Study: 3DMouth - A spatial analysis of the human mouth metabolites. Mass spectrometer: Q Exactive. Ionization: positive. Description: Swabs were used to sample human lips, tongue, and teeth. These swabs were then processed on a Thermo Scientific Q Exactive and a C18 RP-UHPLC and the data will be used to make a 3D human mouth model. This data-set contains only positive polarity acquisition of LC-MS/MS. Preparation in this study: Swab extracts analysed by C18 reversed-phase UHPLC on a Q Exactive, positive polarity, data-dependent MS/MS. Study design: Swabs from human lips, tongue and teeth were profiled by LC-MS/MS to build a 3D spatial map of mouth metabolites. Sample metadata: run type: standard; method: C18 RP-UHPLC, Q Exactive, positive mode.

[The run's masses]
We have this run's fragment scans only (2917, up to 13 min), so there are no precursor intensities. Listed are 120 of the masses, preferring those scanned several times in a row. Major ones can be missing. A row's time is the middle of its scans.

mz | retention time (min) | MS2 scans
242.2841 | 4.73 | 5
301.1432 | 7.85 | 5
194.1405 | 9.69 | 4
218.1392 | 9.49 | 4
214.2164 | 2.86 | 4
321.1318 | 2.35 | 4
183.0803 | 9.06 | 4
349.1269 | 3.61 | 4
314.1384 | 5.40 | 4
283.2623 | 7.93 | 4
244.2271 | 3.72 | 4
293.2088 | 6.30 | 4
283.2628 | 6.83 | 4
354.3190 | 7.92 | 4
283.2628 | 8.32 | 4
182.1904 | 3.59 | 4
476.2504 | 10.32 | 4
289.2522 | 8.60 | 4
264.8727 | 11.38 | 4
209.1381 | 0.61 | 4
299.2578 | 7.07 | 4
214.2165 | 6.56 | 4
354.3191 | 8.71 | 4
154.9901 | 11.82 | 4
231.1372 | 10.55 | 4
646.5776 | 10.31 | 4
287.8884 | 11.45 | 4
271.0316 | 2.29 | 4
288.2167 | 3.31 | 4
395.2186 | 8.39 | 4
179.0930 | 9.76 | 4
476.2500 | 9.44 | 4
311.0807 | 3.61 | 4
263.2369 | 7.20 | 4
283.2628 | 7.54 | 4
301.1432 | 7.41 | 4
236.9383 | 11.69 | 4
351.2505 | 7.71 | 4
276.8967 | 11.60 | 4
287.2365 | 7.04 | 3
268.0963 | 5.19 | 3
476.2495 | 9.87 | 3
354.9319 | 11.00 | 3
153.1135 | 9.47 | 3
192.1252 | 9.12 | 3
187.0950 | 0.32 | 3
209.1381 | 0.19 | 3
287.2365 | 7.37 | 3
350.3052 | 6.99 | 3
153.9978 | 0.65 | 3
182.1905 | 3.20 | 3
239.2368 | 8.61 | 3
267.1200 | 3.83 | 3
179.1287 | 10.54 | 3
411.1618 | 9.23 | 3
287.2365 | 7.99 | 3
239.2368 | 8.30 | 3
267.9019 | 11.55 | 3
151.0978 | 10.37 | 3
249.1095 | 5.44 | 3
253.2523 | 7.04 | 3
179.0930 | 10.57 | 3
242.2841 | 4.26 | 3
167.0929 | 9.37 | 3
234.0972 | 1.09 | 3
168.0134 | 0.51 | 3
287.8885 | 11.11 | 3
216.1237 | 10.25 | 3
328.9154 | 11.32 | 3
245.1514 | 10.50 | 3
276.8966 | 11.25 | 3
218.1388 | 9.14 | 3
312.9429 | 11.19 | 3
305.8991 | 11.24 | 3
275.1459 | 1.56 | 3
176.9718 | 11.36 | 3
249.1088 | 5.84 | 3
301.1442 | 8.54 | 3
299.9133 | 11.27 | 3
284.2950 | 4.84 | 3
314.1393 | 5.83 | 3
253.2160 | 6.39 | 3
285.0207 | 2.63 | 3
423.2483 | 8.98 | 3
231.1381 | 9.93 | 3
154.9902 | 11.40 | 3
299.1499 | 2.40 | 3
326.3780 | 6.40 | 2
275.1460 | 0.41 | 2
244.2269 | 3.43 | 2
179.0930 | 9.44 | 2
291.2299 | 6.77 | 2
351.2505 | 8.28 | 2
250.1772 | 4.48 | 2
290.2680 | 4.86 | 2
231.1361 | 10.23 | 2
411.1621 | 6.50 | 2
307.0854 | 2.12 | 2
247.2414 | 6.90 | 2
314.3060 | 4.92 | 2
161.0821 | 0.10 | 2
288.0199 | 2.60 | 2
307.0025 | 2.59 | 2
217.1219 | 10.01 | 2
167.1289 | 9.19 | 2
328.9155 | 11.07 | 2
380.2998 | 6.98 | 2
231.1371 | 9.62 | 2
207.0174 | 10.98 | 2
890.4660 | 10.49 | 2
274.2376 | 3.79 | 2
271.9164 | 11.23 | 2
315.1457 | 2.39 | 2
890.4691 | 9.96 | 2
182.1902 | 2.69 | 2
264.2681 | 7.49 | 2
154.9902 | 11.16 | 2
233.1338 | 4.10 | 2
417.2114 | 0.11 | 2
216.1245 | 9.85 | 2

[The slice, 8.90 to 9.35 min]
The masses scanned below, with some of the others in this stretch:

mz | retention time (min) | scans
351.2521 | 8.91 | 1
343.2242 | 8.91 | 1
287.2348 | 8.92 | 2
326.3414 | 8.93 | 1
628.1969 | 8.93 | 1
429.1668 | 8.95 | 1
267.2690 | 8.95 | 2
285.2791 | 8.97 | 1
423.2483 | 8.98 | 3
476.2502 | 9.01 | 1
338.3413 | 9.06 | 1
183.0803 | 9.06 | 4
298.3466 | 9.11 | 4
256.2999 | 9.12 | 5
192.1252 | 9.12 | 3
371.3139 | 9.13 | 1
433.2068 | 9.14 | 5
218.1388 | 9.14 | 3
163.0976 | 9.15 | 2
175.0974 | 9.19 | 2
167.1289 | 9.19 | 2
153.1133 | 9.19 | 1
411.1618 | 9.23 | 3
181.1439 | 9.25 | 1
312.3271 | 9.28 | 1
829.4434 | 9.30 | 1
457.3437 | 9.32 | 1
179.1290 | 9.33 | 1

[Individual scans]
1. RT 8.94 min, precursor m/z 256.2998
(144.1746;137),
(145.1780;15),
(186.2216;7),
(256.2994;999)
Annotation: The ion is C17H38N+.
Peak formulas, by exact mass: 256.2994: C17H38N+ precursor; 186.2216: C12H28N+ (C5H10 lost); 144.1746: C9H22N+ (C8H16 lost)

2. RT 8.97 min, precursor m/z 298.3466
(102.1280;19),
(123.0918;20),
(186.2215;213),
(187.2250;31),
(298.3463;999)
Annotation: The ion is C20H44N+. Likely class: Organonitrogen compounds.
Peak formulas, by exact mass: 298.3463: C20H44N+ precursor; 186.2215: C12H28N+ (C8H16 lost); 102.1280: C6H16N+ (C14H28 lost)

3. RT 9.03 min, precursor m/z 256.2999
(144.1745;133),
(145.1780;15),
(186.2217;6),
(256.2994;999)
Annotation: The ion is C17H38N+.
Peak formulas, by exact mass: 256.2994: C17H38N+ precursor; 186.2217: C12H28N+ (C5H10 lost); 144.1745: C9H22N+ (C8H16 lost)

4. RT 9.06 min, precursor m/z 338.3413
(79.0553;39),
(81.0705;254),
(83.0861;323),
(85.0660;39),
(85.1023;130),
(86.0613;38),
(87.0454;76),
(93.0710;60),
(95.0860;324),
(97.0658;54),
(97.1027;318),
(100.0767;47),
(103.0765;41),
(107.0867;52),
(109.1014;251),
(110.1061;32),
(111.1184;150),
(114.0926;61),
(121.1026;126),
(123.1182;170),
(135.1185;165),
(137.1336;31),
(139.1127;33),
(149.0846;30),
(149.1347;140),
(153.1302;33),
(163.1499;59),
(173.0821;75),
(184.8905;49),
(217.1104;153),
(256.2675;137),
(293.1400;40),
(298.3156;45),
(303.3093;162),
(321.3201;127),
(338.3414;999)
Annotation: The ion is C22H44NO+.
Peak formulas, by exact mass: 338.3414: C22H44NO+ precursor; 139.1127: C9H15O+ (C13H29N lost); 137.1336: C10H17+; 123.1182: C9H15+; 121.1026: C9H13+; 114.0926: C6H12NO+; 111.1184: C8H15+; 109.1014: C8H13+; 107.0867: C8H11+; 100.0767: C5H10NO+; 97.1027: C7H13+; 97.0658: C6H9O+; 95.0860: C7H11+; 93.0710: C7H9+; 86.0613: C4H8NO+; 85.1023: C6H13+; 85.0660: C5H9O+; 83.0861: C6H11+; 81.0705: C6H9+; 79.0553: C6H7+

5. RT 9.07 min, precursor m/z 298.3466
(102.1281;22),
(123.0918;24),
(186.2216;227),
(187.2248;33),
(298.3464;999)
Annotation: The ion is C20H44N+.
Peak formulas, by exact mass: 298.3464: C20H44N+ precursor; 186.2216: C12H28N+ (C8H16 lost); 102.1281: C6H16N+ (C14H28 lost)

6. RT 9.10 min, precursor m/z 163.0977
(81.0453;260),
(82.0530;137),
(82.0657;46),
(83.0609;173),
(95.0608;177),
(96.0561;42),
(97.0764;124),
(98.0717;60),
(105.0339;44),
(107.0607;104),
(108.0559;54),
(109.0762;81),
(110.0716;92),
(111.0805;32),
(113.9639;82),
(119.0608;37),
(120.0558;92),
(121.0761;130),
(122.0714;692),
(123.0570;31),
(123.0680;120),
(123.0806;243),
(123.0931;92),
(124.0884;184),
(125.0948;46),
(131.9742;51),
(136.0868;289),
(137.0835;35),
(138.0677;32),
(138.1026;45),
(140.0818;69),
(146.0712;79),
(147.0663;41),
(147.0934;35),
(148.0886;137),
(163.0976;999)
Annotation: The ion is C8H11N4+.
Peak formulas, by exact mass: 163.0976: C8H11N4+ precursor; 147.0663: C7H7N4+ (CH4 lost); 146.0712: C8H8N3+ (NH3 lost); 137.0835: C6H9N4+ (C2H2 lost); 136.0868: C7H10N3+ (HCN lost); 124.0884: C6H10N3+ (C2HN lost); 123.0931: C7H11N2+ (CN2 lost); 123.0806: C6H9N3+•; 123.0680: C5H7N4+ (C3H4 lost); 122.0714: C6H8N3+ (C2H3N lost); 121.0761: C7H9N2+ (CH2N2 lost); 120.0558: C6H6N3+ (C2H5N lost); 119.0608: C7H7N2+ (CH4N2 lost); 110.0716: C5H8N3+ (C3H3N lost); 109.0762: C6H9N2+ (C2H2N2 lost); 108.0559: C5H6N3+ (C3H5N lost); 107.0607: C6H7N2+ (C2H4N2 lost); 98.0717: C4H8N3+ (C4H3N lost); 97.0764: C5H9N2+ (C3H2N2 lost); 96.0561: C4H6N3+ (C4H5N lost); 95.0608: C5H7N2+ (C3H4N2 lost); 83.0609: C4H7N2+ (C4H4N2 lost); 82.0657: C5H8N+ (C3H3N3 lost); 81.0453: C4H5N2+ (C4H6N2 lost)

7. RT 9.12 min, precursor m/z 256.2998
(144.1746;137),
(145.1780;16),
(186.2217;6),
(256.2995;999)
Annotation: The ion is C17H38N+.
Peak formulas, by exact mass: 256.2995: C17H38N+ precursor; 186.2217: C12H28N+ (C5H10 lost); 144.1746: C9H22N+ (C8H16 lost)

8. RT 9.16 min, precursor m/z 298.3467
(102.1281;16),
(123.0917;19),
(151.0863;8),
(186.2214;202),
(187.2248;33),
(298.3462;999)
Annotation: The ion is C20H44N+.
Peak formulas, by exact mass: 298.3462: C20H44N+ precursor; 186.2214: C12H28N+ (C8H16 lost); 102.1281: C6H16N+ (C14H28 lost)

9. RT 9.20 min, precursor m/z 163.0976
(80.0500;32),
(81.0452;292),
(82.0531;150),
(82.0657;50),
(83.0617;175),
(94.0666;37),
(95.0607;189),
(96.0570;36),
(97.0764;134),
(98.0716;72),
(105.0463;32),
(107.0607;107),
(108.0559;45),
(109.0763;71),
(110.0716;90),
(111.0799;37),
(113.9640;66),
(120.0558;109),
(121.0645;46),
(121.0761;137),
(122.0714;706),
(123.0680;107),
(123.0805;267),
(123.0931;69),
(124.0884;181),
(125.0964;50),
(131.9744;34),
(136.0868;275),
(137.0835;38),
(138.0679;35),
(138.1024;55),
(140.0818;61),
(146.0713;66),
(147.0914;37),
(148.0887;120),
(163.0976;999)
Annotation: The ion is C8H11N4+.
Peak formulas, by exact mass: 163.0976: C8H11N4+ precursor; 146.0713: C8H8N3+ (NH3 lost); 137.0835: C6H9N4+ (C2H2 lost); 136.0868: C7H10N3+ (HCN lost); 124.0884: C6H10N3+ (C2HN lost); 123.0931: C7H11N2+ (CN2 lost); 123.0805: C6H9N3+•; 123.0680: C5H7N4+ (C3H4 lost); 122.0714: C6H8N3+ (C2H3N lost); 121.0761: C7H9N2+ (CH2N2 lost); 120.0558: C6H6N3+ (C2H5N lost); 110.0716: C5H8N3+ (C3H3N lost); 109.0763: C6H9N2+ (C2H2N2 lost); 108.0559: C5H6N3+ (C3H5N lost); 107.0607: C6H7N2+ (C2H4N2 lost); 98.0716: C4H8N3+ (C4H3N lost); 97.0764: C5H9N2+ (C3H2N2 lost); 96.0570: C4H6N3+ (C4H5N lost); 95.0607: C5H7N2+ (C3H4N2 lost); 94.0666: C6H8N+ (C2H3N3 lost); 83.0617: C4H7N2+ (C4H4N2 lost); 82.0657: C5H8N+ (C3H3N3 lost); 81.0452: C4H5N2+ (C4H6N2 lost); 80.0500: C5H6N+ (C3H5N3 lost)

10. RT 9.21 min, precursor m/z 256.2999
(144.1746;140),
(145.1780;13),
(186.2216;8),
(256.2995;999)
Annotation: The ion is C17H38N+.
Peak formulas, by exact mass: 256.2995: C17H38N+ precursor; 186.2216: C12H28N+ (C5H10 lost); 144.1746: C9H22N+ (C8H16 lost)

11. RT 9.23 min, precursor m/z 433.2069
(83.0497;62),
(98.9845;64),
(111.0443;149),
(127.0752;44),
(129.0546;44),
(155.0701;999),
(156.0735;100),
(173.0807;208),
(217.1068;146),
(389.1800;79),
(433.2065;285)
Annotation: [M+H]+ of C20H32O10; best candidate, uncertain: 1,4,7,14,17,20-hexaoxacyclohexacosane-8,13,21,26-tetrone, O=C1CCCCC(=O)OCCOCCOC(=O)CCCCC(=O)OCCOCCO1.
Peak formulas, by exact mass: 433.2065: C20H33O10+ precursor; 389.1800: C18H29O9+ (C2H4O lost); 217.1068: C10H17O5+; 173.0807: C8H13O4+; 155.0701: C8H11O3+; 129.0546: C6H9O3+; 127.0752: C7H11O2+; 111.0443: C6H7O2+; 83.0497: C5H7O+
Possible structures for C20H32O10 [M+H]+ (probability): 67% 1,4,7,14,17,20-hexaoxacyclohexacosane-8,13,21,26-tetrone, O=C1CCCCC(=O)OCCOCCOC(=O)CCCCC(=O)OCCOCCO1; 33% none of these

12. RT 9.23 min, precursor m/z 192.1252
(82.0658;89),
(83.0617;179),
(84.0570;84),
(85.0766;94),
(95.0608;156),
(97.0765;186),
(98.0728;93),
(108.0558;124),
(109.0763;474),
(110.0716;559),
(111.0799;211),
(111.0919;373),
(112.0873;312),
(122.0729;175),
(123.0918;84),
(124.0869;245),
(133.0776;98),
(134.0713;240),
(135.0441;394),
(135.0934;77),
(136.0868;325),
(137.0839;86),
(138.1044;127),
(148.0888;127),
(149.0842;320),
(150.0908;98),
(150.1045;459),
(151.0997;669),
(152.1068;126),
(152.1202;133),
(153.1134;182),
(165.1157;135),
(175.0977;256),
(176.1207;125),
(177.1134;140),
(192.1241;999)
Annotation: The ion is C9H14N5+.
Peak formulas, by exact mass: 192.1241: C9H14N5+ precursor; 175.0977: C9H11N4+ (NH3 lost); 153.1134: C7H13N4+ (C2HN lost); 150.0908: C7H10N4+•; 136.0868: C7H10N3+ (C2H4N2 lost); 134.0713: C7H8N3+ (C2H6N2 lost); 133.0776: C8H9N2+ (CH5N3 lost); 124.0869: C6H10N3+ (C3H4N2 lost); 123.0918: C7H11N2+ (C2H3N3 lost); 112.0873: C5H10N3+ (C4H4N2 lost); 111.0919: C6H11N2+ (C3H3N3 lost); 110.0716: C5H8N3+ (C4H6N2 lost); 109.0763: C6H9N2+ (C3H5N3 lost); 108.0558: C5H6N3+ (C4H8N2 lost); 97.0765: C5H9N2+ (C4H5N3 lost); 95.0608: C5H7N2+ (C4H7N3 lost); 85.0766: C4H9N2+ (C5H5N3 lost); 84.0570: C3H6N3+ (C6H8N2 lost); 83.0617: C4H7N2+ (C5H7N3 lost); 82.0658: C5H8N+ (C4H6N4 lost)

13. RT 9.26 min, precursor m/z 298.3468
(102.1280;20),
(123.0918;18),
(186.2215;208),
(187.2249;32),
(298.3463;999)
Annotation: The ion is C20H44N+.
Peak formulas, by exact mass: 298.3463: C20H44N+ precursor; 186.2215: C12H28N+ (C8H16 lost); 102.1280: C6H16N+ (C14H28 lost)

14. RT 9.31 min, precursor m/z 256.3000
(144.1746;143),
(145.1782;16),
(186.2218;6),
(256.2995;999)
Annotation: The ion is C17H38N+. Likely class: Organonitrogen compounds.
Peak formulas, by exact mass: 256.2995: C17H38N+ precursor; 186.2218: C12H28N+ (C5H10 lost); 144.1746: C9H22N+ (C8H16 lost)

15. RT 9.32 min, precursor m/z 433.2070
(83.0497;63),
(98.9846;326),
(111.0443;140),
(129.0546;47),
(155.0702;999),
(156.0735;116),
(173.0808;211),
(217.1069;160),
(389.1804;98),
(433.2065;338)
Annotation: [M+H]+ of C20H32O10; best candidate, uncertain: 1,4,7,14,17,20-hexaoxacyclohexacosane-8,13,21,26-tetrone, O=C1CCCCC(=O)OCCOCCOC(=O)CCCCC(=O)OCCOCCO1.
Peak formulas, by exact mass: 433.2065: C20H33O10+ precursor; 389.1804: C18H29O9+ (C2H4O lost); 217.1069: C10H17O5+; 173.0808: C8H13O4+; 155.0702: C8H11O3+; 129.0546: C6H9O3+; 111.0443: C6H7O2+; 83.0497: C5H7O+
Possible structures for C20H32O10 [M+H]+ (probability): 66% 1,4,7,14,17,20-hexaoxacyclohexacosane-8,13,21,26-tetrone, O=C1CCCCC(=O)OCCOCCOC(=O)CCCCC(=O)OCCOCCO1; 34% none of these

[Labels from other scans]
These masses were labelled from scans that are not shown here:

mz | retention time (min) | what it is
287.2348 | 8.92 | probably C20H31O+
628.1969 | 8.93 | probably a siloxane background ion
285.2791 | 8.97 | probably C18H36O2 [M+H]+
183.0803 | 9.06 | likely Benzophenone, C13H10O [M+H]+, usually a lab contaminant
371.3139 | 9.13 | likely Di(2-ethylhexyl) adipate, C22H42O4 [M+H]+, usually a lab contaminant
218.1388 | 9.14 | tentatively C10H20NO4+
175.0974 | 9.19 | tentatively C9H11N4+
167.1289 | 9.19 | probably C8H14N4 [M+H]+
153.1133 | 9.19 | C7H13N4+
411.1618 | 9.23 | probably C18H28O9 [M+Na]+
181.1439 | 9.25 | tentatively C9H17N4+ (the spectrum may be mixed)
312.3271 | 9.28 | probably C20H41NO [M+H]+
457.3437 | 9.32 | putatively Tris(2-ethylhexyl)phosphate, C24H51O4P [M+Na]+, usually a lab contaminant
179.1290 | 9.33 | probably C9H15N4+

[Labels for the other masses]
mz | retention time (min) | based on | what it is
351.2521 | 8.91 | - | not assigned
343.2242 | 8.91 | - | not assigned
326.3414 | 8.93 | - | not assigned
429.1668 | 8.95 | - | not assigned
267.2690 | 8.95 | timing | probably [M+H-H2O]+ of the molecule that gives 285.2791 (C18H36O2)
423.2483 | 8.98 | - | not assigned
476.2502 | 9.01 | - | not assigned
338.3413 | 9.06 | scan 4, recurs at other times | C22H44NO+ (perhaps background, or a peak's tail)
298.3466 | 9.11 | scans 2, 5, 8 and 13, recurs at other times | C20H44N+ (perhaps background, or a peak's tail)
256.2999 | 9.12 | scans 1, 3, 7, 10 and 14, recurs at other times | C17H38N+ (perhaps background, or a peak's tail)
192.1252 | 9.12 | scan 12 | C9H14N5+
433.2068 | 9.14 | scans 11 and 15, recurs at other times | tentatively 1,4,7,14,17,20-hexaoxacyclohexacosane-8,13,21,26-tetrone, C20H32O10 [M+H]+, usually a lab contaminant (perhaps background, or a peak's tail)
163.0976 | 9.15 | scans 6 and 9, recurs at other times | C8H11N4+ (perhaps background, or a peak's tail)
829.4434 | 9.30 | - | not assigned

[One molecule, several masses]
- At 8.97 min, 2 masses probably come from one molecule, C18H36O2: 285.2791 [M+H]+ and 267.2690 [M+H-H2O]+.